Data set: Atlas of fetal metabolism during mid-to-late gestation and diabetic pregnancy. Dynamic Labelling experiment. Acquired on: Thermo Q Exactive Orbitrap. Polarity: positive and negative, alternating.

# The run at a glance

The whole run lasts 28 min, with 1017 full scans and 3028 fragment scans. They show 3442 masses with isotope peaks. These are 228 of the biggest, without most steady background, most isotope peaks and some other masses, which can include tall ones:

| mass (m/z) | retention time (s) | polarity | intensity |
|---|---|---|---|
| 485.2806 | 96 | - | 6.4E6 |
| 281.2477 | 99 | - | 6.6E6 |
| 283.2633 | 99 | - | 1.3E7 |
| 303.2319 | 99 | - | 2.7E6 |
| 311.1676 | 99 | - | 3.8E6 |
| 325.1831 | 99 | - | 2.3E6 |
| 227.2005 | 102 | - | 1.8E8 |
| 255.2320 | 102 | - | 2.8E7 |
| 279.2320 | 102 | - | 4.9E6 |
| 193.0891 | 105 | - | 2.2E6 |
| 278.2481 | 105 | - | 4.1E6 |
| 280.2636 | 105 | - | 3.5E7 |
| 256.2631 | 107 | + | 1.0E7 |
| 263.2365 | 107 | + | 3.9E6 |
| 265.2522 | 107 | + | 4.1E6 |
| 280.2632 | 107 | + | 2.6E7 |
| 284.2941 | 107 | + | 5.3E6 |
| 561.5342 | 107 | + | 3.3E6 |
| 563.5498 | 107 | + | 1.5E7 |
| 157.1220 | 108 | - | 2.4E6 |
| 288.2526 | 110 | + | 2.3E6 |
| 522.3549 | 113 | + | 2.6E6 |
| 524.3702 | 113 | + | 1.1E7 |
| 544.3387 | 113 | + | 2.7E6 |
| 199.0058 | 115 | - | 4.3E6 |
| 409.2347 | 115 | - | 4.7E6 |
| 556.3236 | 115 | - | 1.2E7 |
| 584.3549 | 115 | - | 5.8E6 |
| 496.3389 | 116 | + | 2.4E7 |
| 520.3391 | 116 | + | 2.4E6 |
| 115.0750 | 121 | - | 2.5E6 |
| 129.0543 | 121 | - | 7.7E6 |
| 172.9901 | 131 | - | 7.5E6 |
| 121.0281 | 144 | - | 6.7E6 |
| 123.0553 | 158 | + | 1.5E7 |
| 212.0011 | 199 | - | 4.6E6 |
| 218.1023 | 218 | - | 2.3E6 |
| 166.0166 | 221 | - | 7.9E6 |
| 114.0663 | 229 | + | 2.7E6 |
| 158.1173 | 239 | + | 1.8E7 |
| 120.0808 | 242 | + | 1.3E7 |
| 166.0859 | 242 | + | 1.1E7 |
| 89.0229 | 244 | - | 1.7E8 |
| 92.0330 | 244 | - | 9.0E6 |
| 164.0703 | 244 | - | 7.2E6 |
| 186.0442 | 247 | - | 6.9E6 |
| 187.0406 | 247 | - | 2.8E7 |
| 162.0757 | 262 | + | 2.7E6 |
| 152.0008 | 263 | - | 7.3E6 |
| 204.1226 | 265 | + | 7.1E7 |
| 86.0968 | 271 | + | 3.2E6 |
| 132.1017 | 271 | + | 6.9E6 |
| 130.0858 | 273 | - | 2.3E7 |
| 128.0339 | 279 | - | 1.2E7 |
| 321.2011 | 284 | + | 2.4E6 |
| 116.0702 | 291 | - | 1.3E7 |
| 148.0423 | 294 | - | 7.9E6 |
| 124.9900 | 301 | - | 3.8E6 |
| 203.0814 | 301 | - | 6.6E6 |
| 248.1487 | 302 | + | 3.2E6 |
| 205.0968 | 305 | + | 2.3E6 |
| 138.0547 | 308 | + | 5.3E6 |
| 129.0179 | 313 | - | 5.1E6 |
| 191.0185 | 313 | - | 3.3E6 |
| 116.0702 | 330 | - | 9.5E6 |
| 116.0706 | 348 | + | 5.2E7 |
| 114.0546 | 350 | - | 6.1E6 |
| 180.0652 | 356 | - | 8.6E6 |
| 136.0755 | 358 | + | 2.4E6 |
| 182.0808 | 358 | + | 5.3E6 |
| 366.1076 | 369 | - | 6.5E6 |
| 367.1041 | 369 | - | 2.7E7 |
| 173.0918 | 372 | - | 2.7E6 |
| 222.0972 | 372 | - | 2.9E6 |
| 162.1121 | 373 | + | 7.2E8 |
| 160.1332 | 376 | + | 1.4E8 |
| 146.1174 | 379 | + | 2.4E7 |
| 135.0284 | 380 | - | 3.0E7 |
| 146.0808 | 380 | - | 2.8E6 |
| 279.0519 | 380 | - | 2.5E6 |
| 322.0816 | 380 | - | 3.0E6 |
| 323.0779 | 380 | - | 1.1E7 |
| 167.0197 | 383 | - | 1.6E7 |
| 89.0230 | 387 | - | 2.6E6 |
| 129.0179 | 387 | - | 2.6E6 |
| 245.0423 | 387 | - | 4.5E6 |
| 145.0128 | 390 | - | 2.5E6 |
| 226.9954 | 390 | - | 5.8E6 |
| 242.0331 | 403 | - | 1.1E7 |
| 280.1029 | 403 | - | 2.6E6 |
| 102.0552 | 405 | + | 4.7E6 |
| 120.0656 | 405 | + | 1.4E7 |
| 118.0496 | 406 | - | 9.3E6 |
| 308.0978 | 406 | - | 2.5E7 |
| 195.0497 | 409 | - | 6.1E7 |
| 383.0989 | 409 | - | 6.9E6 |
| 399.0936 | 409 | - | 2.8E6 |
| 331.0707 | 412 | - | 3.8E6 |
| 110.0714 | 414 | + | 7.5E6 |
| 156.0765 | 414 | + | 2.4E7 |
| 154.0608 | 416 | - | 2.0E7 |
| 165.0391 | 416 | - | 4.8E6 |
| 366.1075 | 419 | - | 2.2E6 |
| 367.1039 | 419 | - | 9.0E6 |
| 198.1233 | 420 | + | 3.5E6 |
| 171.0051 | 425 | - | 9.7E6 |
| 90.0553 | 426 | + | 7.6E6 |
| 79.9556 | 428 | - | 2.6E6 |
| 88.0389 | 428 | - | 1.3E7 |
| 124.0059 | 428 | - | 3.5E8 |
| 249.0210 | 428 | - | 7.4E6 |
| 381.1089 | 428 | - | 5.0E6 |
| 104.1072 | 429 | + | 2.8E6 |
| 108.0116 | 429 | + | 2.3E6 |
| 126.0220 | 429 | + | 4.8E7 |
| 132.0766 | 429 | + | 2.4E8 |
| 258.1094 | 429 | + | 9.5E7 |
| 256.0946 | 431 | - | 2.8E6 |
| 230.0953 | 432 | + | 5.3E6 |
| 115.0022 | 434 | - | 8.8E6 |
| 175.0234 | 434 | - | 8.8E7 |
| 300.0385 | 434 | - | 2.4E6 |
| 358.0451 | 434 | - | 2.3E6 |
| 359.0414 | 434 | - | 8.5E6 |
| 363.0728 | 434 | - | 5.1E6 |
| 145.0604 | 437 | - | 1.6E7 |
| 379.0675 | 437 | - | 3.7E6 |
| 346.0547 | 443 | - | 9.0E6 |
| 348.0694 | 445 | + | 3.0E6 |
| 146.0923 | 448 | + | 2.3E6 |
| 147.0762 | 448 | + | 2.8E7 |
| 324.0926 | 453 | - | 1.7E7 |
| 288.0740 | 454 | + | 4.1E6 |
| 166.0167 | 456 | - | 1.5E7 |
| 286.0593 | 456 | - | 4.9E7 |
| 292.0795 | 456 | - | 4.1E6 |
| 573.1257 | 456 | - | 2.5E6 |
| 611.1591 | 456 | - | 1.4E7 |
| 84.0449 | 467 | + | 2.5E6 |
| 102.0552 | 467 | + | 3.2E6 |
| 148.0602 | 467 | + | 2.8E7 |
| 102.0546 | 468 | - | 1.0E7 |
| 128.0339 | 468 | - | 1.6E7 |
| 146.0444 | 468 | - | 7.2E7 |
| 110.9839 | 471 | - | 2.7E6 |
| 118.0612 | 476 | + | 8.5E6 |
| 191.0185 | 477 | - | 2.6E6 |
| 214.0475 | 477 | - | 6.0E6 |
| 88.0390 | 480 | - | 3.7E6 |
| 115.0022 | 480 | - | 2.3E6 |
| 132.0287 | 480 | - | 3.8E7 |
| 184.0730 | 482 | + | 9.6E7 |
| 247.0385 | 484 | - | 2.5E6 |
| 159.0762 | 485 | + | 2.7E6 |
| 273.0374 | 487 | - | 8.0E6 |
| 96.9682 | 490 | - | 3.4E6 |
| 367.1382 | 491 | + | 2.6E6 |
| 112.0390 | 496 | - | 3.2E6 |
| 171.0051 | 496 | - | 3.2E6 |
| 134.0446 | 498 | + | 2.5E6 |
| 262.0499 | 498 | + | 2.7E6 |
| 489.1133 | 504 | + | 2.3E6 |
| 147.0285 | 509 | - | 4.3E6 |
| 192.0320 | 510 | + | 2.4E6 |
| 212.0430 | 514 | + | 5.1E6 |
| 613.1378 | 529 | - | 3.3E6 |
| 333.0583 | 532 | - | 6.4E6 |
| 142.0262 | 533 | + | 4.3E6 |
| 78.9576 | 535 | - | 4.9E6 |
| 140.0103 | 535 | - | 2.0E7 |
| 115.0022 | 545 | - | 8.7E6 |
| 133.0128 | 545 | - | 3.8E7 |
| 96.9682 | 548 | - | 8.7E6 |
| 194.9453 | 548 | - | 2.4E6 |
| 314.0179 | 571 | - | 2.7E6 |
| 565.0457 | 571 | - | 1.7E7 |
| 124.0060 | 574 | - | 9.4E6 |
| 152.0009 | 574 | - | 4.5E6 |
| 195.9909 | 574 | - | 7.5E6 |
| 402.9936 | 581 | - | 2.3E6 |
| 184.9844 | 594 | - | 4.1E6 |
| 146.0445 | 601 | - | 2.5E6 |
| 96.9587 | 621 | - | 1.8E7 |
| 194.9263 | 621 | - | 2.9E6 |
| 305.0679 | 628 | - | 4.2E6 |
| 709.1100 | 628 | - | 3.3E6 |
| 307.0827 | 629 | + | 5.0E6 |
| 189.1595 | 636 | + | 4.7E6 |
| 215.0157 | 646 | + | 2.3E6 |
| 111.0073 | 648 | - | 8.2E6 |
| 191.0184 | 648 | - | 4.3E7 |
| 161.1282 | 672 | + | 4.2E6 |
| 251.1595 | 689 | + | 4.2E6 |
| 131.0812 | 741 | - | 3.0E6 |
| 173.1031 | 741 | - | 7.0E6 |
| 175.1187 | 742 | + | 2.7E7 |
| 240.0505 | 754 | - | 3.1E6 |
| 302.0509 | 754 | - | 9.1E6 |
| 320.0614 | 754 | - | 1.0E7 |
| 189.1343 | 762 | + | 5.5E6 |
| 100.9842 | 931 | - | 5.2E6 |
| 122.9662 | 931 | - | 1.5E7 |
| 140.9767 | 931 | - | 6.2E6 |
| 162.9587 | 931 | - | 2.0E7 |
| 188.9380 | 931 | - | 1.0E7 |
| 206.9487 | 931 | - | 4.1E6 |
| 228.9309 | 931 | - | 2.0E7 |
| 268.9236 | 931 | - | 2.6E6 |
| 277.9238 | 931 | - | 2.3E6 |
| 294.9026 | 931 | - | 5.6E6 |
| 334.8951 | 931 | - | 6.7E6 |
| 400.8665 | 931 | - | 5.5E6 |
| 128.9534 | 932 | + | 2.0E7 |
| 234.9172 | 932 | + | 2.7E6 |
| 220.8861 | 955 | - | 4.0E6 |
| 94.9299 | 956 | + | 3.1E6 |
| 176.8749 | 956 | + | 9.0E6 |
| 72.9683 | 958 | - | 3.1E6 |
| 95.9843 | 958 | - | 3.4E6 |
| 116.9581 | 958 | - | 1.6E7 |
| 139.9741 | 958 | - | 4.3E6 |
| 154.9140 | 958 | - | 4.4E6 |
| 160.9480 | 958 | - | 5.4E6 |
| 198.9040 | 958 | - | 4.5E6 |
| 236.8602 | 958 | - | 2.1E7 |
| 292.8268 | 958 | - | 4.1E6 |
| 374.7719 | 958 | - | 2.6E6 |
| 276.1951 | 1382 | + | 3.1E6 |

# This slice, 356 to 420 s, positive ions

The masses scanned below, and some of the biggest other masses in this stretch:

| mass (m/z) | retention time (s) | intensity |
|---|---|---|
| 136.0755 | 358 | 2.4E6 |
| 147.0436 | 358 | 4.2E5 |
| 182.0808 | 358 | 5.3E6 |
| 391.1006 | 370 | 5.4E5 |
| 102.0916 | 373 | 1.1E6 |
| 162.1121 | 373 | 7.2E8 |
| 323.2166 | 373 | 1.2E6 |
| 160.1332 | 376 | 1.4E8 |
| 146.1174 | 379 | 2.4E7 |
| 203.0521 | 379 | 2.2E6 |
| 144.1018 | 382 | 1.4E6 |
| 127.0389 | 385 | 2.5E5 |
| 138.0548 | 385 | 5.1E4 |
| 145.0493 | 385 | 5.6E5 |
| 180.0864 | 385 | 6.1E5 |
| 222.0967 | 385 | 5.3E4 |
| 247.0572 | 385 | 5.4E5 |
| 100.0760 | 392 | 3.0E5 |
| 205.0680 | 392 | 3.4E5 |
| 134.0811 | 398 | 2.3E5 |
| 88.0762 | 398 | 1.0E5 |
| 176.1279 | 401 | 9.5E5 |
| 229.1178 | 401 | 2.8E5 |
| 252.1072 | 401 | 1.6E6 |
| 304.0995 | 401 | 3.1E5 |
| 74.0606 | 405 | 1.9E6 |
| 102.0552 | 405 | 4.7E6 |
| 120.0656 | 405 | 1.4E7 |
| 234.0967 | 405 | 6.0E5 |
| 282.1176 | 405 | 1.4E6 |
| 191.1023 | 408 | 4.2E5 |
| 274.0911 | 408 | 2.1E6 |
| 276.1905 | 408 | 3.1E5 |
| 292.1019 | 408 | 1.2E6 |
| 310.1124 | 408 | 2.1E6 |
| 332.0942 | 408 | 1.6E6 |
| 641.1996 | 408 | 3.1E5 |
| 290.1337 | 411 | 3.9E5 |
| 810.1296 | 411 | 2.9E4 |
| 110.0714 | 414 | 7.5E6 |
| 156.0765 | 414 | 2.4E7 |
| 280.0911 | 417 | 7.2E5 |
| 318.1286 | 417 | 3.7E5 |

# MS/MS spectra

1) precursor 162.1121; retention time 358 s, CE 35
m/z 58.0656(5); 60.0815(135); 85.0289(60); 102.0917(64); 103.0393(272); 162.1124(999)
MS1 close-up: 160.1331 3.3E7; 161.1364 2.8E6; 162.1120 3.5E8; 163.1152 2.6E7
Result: Fragments: 103.0393 C4H7O3+, 102.0917 C5H12NO+, 85.0289 C4H5O2+, 60.0815 C3H10N+. Ion formula C7H16NO3+; adduct and structure open.

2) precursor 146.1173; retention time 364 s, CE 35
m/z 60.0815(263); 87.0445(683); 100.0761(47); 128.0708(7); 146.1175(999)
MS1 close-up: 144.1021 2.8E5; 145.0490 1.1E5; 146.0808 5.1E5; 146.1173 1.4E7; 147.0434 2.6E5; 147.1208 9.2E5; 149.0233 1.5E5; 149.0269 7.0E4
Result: Ion formula C7H16NO2+; adduct and structure open.

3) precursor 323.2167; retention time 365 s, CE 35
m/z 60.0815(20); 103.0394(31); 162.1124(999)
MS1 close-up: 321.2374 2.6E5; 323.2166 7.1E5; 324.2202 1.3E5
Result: Ion formula C14H31N2O6+; adduct and structure open.

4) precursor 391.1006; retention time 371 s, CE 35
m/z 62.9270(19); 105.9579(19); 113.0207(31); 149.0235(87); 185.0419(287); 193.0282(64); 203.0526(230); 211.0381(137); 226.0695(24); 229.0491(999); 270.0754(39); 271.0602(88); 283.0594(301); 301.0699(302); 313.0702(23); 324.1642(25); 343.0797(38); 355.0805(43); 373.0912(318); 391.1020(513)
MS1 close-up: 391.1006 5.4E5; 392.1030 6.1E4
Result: Losses from the precursor: H2O to 373.0912, C6H10O5 to 229.0491, C6H12O6 to 211.0381. Formula candidates: C17H20NaO9+, score 0.36; C13H20N4O8P+, score 0.26; C18H16N4NaO5+, score 0.16.

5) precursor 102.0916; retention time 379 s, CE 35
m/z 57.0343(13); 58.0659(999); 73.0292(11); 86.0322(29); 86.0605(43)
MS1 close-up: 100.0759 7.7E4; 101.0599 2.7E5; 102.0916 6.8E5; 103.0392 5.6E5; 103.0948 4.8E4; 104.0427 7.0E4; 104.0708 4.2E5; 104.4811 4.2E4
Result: This mass peaks at the same time as that of scan 1, whose fragments include this mass, so it may be a piece formed before the scan. Going by this scan only: Ion formula probably C5H12NO+.

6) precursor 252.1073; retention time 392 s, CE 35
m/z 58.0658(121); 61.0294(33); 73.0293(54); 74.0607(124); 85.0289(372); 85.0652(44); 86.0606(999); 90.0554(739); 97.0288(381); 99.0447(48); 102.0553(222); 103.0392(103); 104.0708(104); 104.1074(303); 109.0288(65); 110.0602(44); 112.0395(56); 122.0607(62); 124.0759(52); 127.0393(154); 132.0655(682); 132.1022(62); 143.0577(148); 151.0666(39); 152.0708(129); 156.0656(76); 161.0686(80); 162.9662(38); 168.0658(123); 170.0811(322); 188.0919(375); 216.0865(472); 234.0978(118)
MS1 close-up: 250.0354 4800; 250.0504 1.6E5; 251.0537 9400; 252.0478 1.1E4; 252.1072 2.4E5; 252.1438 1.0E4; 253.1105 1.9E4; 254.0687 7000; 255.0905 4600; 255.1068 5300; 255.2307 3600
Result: Ion C9H18NO7+, likely [M+H]+ of C9H17NO7; structure open.
Candidates for C9H17NO7 [M+H]+, with the chance of each:
CC(NC(C=O)C(O)C(O)C(O)CO)C(=O)O, p=0.10
N-(1-deoxy-fructopyranos-1-yl)-alanine betaine, CC(NCC1(O)OCC(O)C(O)C1O)C(=O)O, p=0.06
N-(1-Deoxy-1-fructosyl)alanine, CC(NCC1(O)OC(CO)C(O)C1O)C(=O)O, p=0.05
other, p=0.79

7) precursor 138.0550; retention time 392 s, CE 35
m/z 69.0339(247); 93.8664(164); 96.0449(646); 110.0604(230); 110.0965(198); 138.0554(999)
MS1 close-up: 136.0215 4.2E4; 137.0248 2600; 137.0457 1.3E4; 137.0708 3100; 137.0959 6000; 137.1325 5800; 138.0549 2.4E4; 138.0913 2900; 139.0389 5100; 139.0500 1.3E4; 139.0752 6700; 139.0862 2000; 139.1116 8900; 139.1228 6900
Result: Assigned product ions: 96.0449 C5H6NO+, 69.0339 C4H5O+. Ion formula C7H8NO2+; adduct and structure open. May be an in-source fragment.

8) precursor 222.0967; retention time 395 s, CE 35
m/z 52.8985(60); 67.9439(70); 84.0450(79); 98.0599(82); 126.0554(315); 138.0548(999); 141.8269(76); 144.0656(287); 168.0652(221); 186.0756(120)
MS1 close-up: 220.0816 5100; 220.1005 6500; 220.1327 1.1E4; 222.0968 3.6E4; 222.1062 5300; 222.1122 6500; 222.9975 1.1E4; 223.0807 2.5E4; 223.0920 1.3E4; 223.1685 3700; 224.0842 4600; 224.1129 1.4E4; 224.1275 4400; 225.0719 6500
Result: Assigned ions: 138.0548 C7H8NO2+, 126.0554 C6H8NO2+. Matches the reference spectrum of N-acetylglucosamine. Formula C8H15NO6, ion [M+H]+, structure CC(O)=NC1C(O)OC(CO)C(O)C1O. Ambiguous: N-Acetyl-D-Mannosamine (CC(=O)NC(C=O)C(O)C(O)C(O)CO) fits too.

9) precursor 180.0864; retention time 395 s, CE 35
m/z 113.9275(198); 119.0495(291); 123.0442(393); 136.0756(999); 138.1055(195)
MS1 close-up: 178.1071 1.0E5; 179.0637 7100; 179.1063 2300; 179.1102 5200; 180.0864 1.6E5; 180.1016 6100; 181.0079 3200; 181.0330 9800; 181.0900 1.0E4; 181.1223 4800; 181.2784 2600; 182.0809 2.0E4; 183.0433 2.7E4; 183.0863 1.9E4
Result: Ion formula probably C6H14NO5+. Much of the strong signal is not assigned to this ion.

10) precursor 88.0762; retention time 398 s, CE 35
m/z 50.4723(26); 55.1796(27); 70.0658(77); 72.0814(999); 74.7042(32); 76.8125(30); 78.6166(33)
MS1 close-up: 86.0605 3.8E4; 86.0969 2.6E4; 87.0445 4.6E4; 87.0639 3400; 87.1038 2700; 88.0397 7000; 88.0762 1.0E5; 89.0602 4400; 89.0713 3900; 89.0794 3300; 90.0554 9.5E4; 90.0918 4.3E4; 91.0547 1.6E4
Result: Ion formula C4H10NO+; adduct and structure open.

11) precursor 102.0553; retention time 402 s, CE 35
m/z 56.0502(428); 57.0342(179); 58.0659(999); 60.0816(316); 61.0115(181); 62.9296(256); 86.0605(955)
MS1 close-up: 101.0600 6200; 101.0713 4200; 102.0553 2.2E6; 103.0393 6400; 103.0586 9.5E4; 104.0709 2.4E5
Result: Losses from the precursor: CO2 to 58.0659, CH3NO to 57.0342, CH2O2 to 56.0502. Assigned product ions: 58.0659 C3H8N+, 57.0342 C3H5O+, 56.0502 C3H6N+. Ion formula probably C4H8NO2+.

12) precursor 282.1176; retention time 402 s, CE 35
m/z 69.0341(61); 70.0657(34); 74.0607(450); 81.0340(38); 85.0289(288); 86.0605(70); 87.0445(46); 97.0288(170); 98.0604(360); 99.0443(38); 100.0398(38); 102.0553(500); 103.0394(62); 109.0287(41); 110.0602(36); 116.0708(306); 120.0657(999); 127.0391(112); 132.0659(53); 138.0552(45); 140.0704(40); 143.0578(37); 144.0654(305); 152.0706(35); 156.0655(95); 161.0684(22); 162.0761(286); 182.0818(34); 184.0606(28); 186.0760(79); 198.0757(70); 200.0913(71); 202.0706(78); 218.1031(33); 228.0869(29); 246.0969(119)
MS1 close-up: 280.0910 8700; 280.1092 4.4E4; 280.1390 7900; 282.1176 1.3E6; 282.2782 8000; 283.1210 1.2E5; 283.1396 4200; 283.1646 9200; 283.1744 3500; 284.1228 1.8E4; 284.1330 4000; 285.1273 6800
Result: Fragments: 120.0657 C4H10NO3+, 102.0553 C4H8NO2+, 74.0607 C3H8NO+. Ion C10H20NO8+, likely [M+H]+ of C10H19NO8; structure open.
Candidates for C10H19NO8 [M+H]+, with the chance of each:
CC(O)C(NC1OC(CO)C(O)C(O)C1O)C(=O)O, p=0.17
O-(alpha-mannosyl)-threonine, CC(OC1OC(CO)C(O)C(O)C1O)C(N)C(=O)O, p=0.10
CC(O)C(NC1(CO)OC(CO)C(O)C1O)C(=O)O, p=0.05
other, p=0.68

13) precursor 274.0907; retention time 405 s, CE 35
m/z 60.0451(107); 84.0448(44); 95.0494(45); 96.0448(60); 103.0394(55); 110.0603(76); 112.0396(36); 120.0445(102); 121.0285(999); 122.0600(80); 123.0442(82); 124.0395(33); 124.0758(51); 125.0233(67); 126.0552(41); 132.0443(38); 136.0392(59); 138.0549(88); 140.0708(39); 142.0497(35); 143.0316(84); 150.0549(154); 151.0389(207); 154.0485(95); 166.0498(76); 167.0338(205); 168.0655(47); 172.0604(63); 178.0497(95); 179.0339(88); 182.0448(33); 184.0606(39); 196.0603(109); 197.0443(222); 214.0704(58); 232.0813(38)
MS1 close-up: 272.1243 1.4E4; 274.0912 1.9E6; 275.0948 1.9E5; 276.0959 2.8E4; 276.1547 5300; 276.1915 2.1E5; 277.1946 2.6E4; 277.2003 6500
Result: Ion C11H16NO7+, likely [M+H-2H2O]+ of C11H19NO9; structure open.

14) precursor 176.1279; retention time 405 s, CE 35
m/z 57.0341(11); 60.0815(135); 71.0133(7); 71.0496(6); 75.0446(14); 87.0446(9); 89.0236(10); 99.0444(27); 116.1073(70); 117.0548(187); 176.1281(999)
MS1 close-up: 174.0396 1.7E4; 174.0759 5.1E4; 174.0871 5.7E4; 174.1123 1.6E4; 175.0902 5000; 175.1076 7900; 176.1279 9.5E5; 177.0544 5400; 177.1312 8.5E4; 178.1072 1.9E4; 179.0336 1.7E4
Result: Ion formula C8H18NO3+; adduct and structure open.

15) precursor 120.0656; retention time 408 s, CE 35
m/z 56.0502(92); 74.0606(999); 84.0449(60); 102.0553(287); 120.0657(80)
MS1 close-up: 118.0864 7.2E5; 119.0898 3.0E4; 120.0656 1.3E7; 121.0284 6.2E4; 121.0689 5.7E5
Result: Ion C4H10NO3+, likely [M+H]+ of C4H9NO3; structure open.
Candidates for C4H9NO3 [M+H]+, with the chance of each:
threonine, CC(O)C(N)C(=O)O, p=0.16
other, p=0.84

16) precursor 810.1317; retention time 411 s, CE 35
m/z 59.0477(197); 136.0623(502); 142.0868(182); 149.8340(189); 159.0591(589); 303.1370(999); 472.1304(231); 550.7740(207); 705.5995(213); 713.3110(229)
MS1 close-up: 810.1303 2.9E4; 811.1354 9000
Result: [M+H]+ of C23H38N7O17P3S: Acetyl-CoA, CC(=O)SCCNC(=O)CCNC(=O)C(O)C(C)(C)COP(=O)(O)OP(=O)(O)OCC1OC(n2cnc3c(N)ncnc32)C(O)C1OP(=O)(O)O, or an isomer much like it.
Candidates for C23H38N7O17P3S [M+H]+, with the chance of each:
Acetyl-CoA, CC(=O)SCCNC(=O)CCNC(=O)C(O)C(C)(C)COP(=O)(O)OP(=O)(O)OCC1OC(n2cnc3c(N)ncnc32)C(O)C1OP(=O)(O)O, p=0.44
CC(=O)SCCNC(=O)CCNC(=O)C(O)C(C)(C)COP(=O)(O)OP(=O)(O)OCC1OC(n2cnc3c(N)ncnc32)C(OP(=O)(O)O)C1O, p=0.04
CC(C)(COP(=O)(O)OP(=O)(O)OCC1OC(n2cnc3c(N)ncnc32)C(O)C1OP(=O)(O)O)C(O)C(=O)NCCC(=O)NCCSCC=O, p=0.03
other, p=0.49

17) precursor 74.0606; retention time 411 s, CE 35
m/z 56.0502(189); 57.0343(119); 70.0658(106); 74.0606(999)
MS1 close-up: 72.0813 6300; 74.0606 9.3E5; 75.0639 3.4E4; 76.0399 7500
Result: This mass peaks at the same time as that of scan 6, which has this ion among its fragments, so it may be a piece broken off in the ion source. Without that clue: Losses from the precursor: NH3 to 57.0343, H2O to 56.0502. Ion formula probably C3H8NO+.
Candidates for C3H7NO [M+H]+, with the chance of each:
2-aminoprop-2-en-1-ol, C=C(N)CO, p=0.09
N-Methylacetamide, CNC(C)=O, p=0.08
Propanamide, CCC(N)=O, p=0.07
Aminoacetone, CC(=O)CN, p=0.06
3-aminoprop-2-en-1-ol, NC=CCO, p=0.06
other, p=0.64

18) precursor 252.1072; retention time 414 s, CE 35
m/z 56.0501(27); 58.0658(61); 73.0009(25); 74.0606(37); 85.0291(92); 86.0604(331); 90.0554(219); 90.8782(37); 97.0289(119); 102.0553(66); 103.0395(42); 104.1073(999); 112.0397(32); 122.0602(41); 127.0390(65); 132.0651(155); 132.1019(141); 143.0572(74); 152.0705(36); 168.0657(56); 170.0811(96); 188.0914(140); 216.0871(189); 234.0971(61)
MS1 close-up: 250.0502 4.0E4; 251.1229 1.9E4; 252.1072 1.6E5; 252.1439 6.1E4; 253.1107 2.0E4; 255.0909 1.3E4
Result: Losses from the precursor: 2 H2O to 216.0871, CH2O2 + H2O to 188.0914, C6H10O5 to 90.0554. Assigned ions: 104.1073 C5H14NO+, 86.0604 C4H8NO+. Tentatively CC(NC(C=O)C(O)C(O)C(O)CO)C(=O)O (C9H17NO7, [M+H]+).
Candidates for C9H17NO7 [M+H]+, with the chance of each:
CC(NC(C=O)C(O)C(O)C(O)CO)C(=O)O, p=0.55
N-(1-deoxy-fructopyranos-1-yl)-alanine betaine, CC(NCC1(O)OCC(O)C(O)C1O)C(=O)O, p=0.14
N-(1-Deoxy-1-fructosyl)alanine, CC(NCC1(O)OC(CO)C(O)C1O)C(=O)O, p=0.09
other, p=0.22

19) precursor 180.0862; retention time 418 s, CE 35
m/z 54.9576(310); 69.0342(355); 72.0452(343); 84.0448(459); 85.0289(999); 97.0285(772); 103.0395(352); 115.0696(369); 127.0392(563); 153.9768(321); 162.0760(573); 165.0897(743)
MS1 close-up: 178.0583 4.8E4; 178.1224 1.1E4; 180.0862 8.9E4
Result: Losses from the precursor: H2O to 162.0760. Ion C6H14NO5+, likely [M+H]+ of C6H13NO5; structure open.
Candidates for C6H13NO5 [M+H]+, with the chance of each:
Glucosamine, NC1C(O)OC(CO)C(O)C1O, p=0.23
2-amino-6-(hydroxymethyl)oxane-3,4,5-triol, NC1OC(CO)C(O)C(O)C1O, p=0.12
2-amino-3,4,5,6-tetrahydroxyhexanal, NC(C=O)C(O)C(O)C(O)CO, p=0.12
4-deoxy-4-amino-beta-glucose, NC1C(CO)OC(O)C(O)C1O, p=0.05
Kanosamine, NC(C(O)C=O)C(O)C(O)CO, p=0.05
other, p=0.43

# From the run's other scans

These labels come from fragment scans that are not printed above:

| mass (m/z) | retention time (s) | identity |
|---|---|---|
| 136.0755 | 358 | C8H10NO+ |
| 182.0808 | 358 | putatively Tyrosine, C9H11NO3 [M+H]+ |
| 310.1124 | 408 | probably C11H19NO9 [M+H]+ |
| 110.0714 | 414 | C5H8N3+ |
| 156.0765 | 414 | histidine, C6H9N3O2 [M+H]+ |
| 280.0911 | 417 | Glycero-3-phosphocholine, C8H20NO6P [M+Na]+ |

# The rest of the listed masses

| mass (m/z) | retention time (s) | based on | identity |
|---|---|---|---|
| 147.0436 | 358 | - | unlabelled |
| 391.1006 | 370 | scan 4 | unlabelled |
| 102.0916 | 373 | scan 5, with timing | C5H12NO+, probably an in-source fragment of the molecule that gives 162.1121 (C7H16NO3+) |
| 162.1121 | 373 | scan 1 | C7H16NO3+ |
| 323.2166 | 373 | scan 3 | C14H31N2O6+ |
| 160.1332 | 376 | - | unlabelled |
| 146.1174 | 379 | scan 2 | C7H16NO2+ |
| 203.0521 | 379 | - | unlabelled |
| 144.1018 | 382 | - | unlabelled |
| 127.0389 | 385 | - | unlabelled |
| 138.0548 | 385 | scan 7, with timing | C7H8NO2+, probably an in-source fragment of the molecule that gives 222.0967 (putatively N-acetylglucosamine or an isomer) |
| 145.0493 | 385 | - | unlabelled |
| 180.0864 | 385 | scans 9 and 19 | probably C6H13NO5 [M+H]+ |
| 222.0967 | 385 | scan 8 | putatively N-acetylglucosamine or an isomer, C8H15NO6 [M+H]+ |
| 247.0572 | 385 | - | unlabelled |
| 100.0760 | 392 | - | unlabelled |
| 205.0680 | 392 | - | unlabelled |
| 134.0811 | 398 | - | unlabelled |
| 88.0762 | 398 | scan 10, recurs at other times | probably C4H10NO+ (perhaps background, or a peak's tail) |
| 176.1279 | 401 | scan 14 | C8H18NO3+ |
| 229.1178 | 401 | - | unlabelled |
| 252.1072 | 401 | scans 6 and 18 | tentatively CC(NC(C=O)C(O)C(O)C(O)CO)C(=O)O, C9H17NO7 [M+H]+ |
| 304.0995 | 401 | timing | probably [M+Na]+ of the molecule that gives 282.1176 (C10H19NO8) |
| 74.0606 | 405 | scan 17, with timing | C3H8NO+, probably an in-source fragment of the molecule that gives 252.1072 (tentatively CC(NC(C=O)C(O)C(O)C(O)CO)C(=O)O) |
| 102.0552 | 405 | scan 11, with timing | C4H8NO2+, probably an in-source fragment of the molecule that gives 120.0656 (C4H9NO3) |
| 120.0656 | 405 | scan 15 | probably C4H9NO3 [M+H]+ |
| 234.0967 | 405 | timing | probably [M+H-H2O]+ of the molecule that gives 252.1072 (tentatively CC(NC(C=O)C(O)C(O)C(O)CO)C(=O)O) |
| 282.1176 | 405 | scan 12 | probably C10H19NO8 [M+H]+ |
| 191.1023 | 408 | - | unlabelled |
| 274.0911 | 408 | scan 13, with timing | probably [M+H-2H2O]+ of the molecule that gives 310.1124 (C11H19NO9) |
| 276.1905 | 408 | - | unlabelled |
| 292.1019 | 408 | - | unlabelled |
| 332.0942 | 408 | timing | probably [M+Na]+ of the molecule that gives 310.1124 (C11H19NO9) |
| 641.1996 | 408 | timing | probably [2M+Na]+ of the molecule that gives 310.1124 (C11H19NO9) |
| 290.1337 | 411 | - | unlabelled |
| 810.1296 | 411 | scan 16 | Acetyl-CoA or an isomer, C23H38N7O17P3S [M+H]+ |
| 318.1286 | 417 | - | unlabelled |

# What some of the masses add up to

- At 385 s, 2 masses probably come from one molecule, putatively N-acetylglucosamine or an isomer (C8H15NO6): 222.0967 [M+H]+ and 138.0548 fragment.
- At 401 s, 3 masses probably come from one molecule, tentatively CC(NC(C=O)C(O)C(O)C(O)CO)C(=O)O (C9H17NO7): 252.1072 [M+H]+, 234.0967 [M+H-H2O]+ and 74.0606 fragment.
- At 405 s, 2 masses probably come from one molecule, C4H9NO3: 120.0656 [M+H]+ and 102.0552 fragment.
- At 405 s, 2 masses probably come from one molecule, C10H19NO8: 282.1176 [M+H]+ and 304.0995 [M+Na]+.
- At 408 s, 4 masses probably come from one molecule, C11H19NO9: 310.1124 [M+H]+, 332.0942 [M+Na]+, 274.0911 [M+H-2H2O]+ and 641.1996 [2M+Na]+.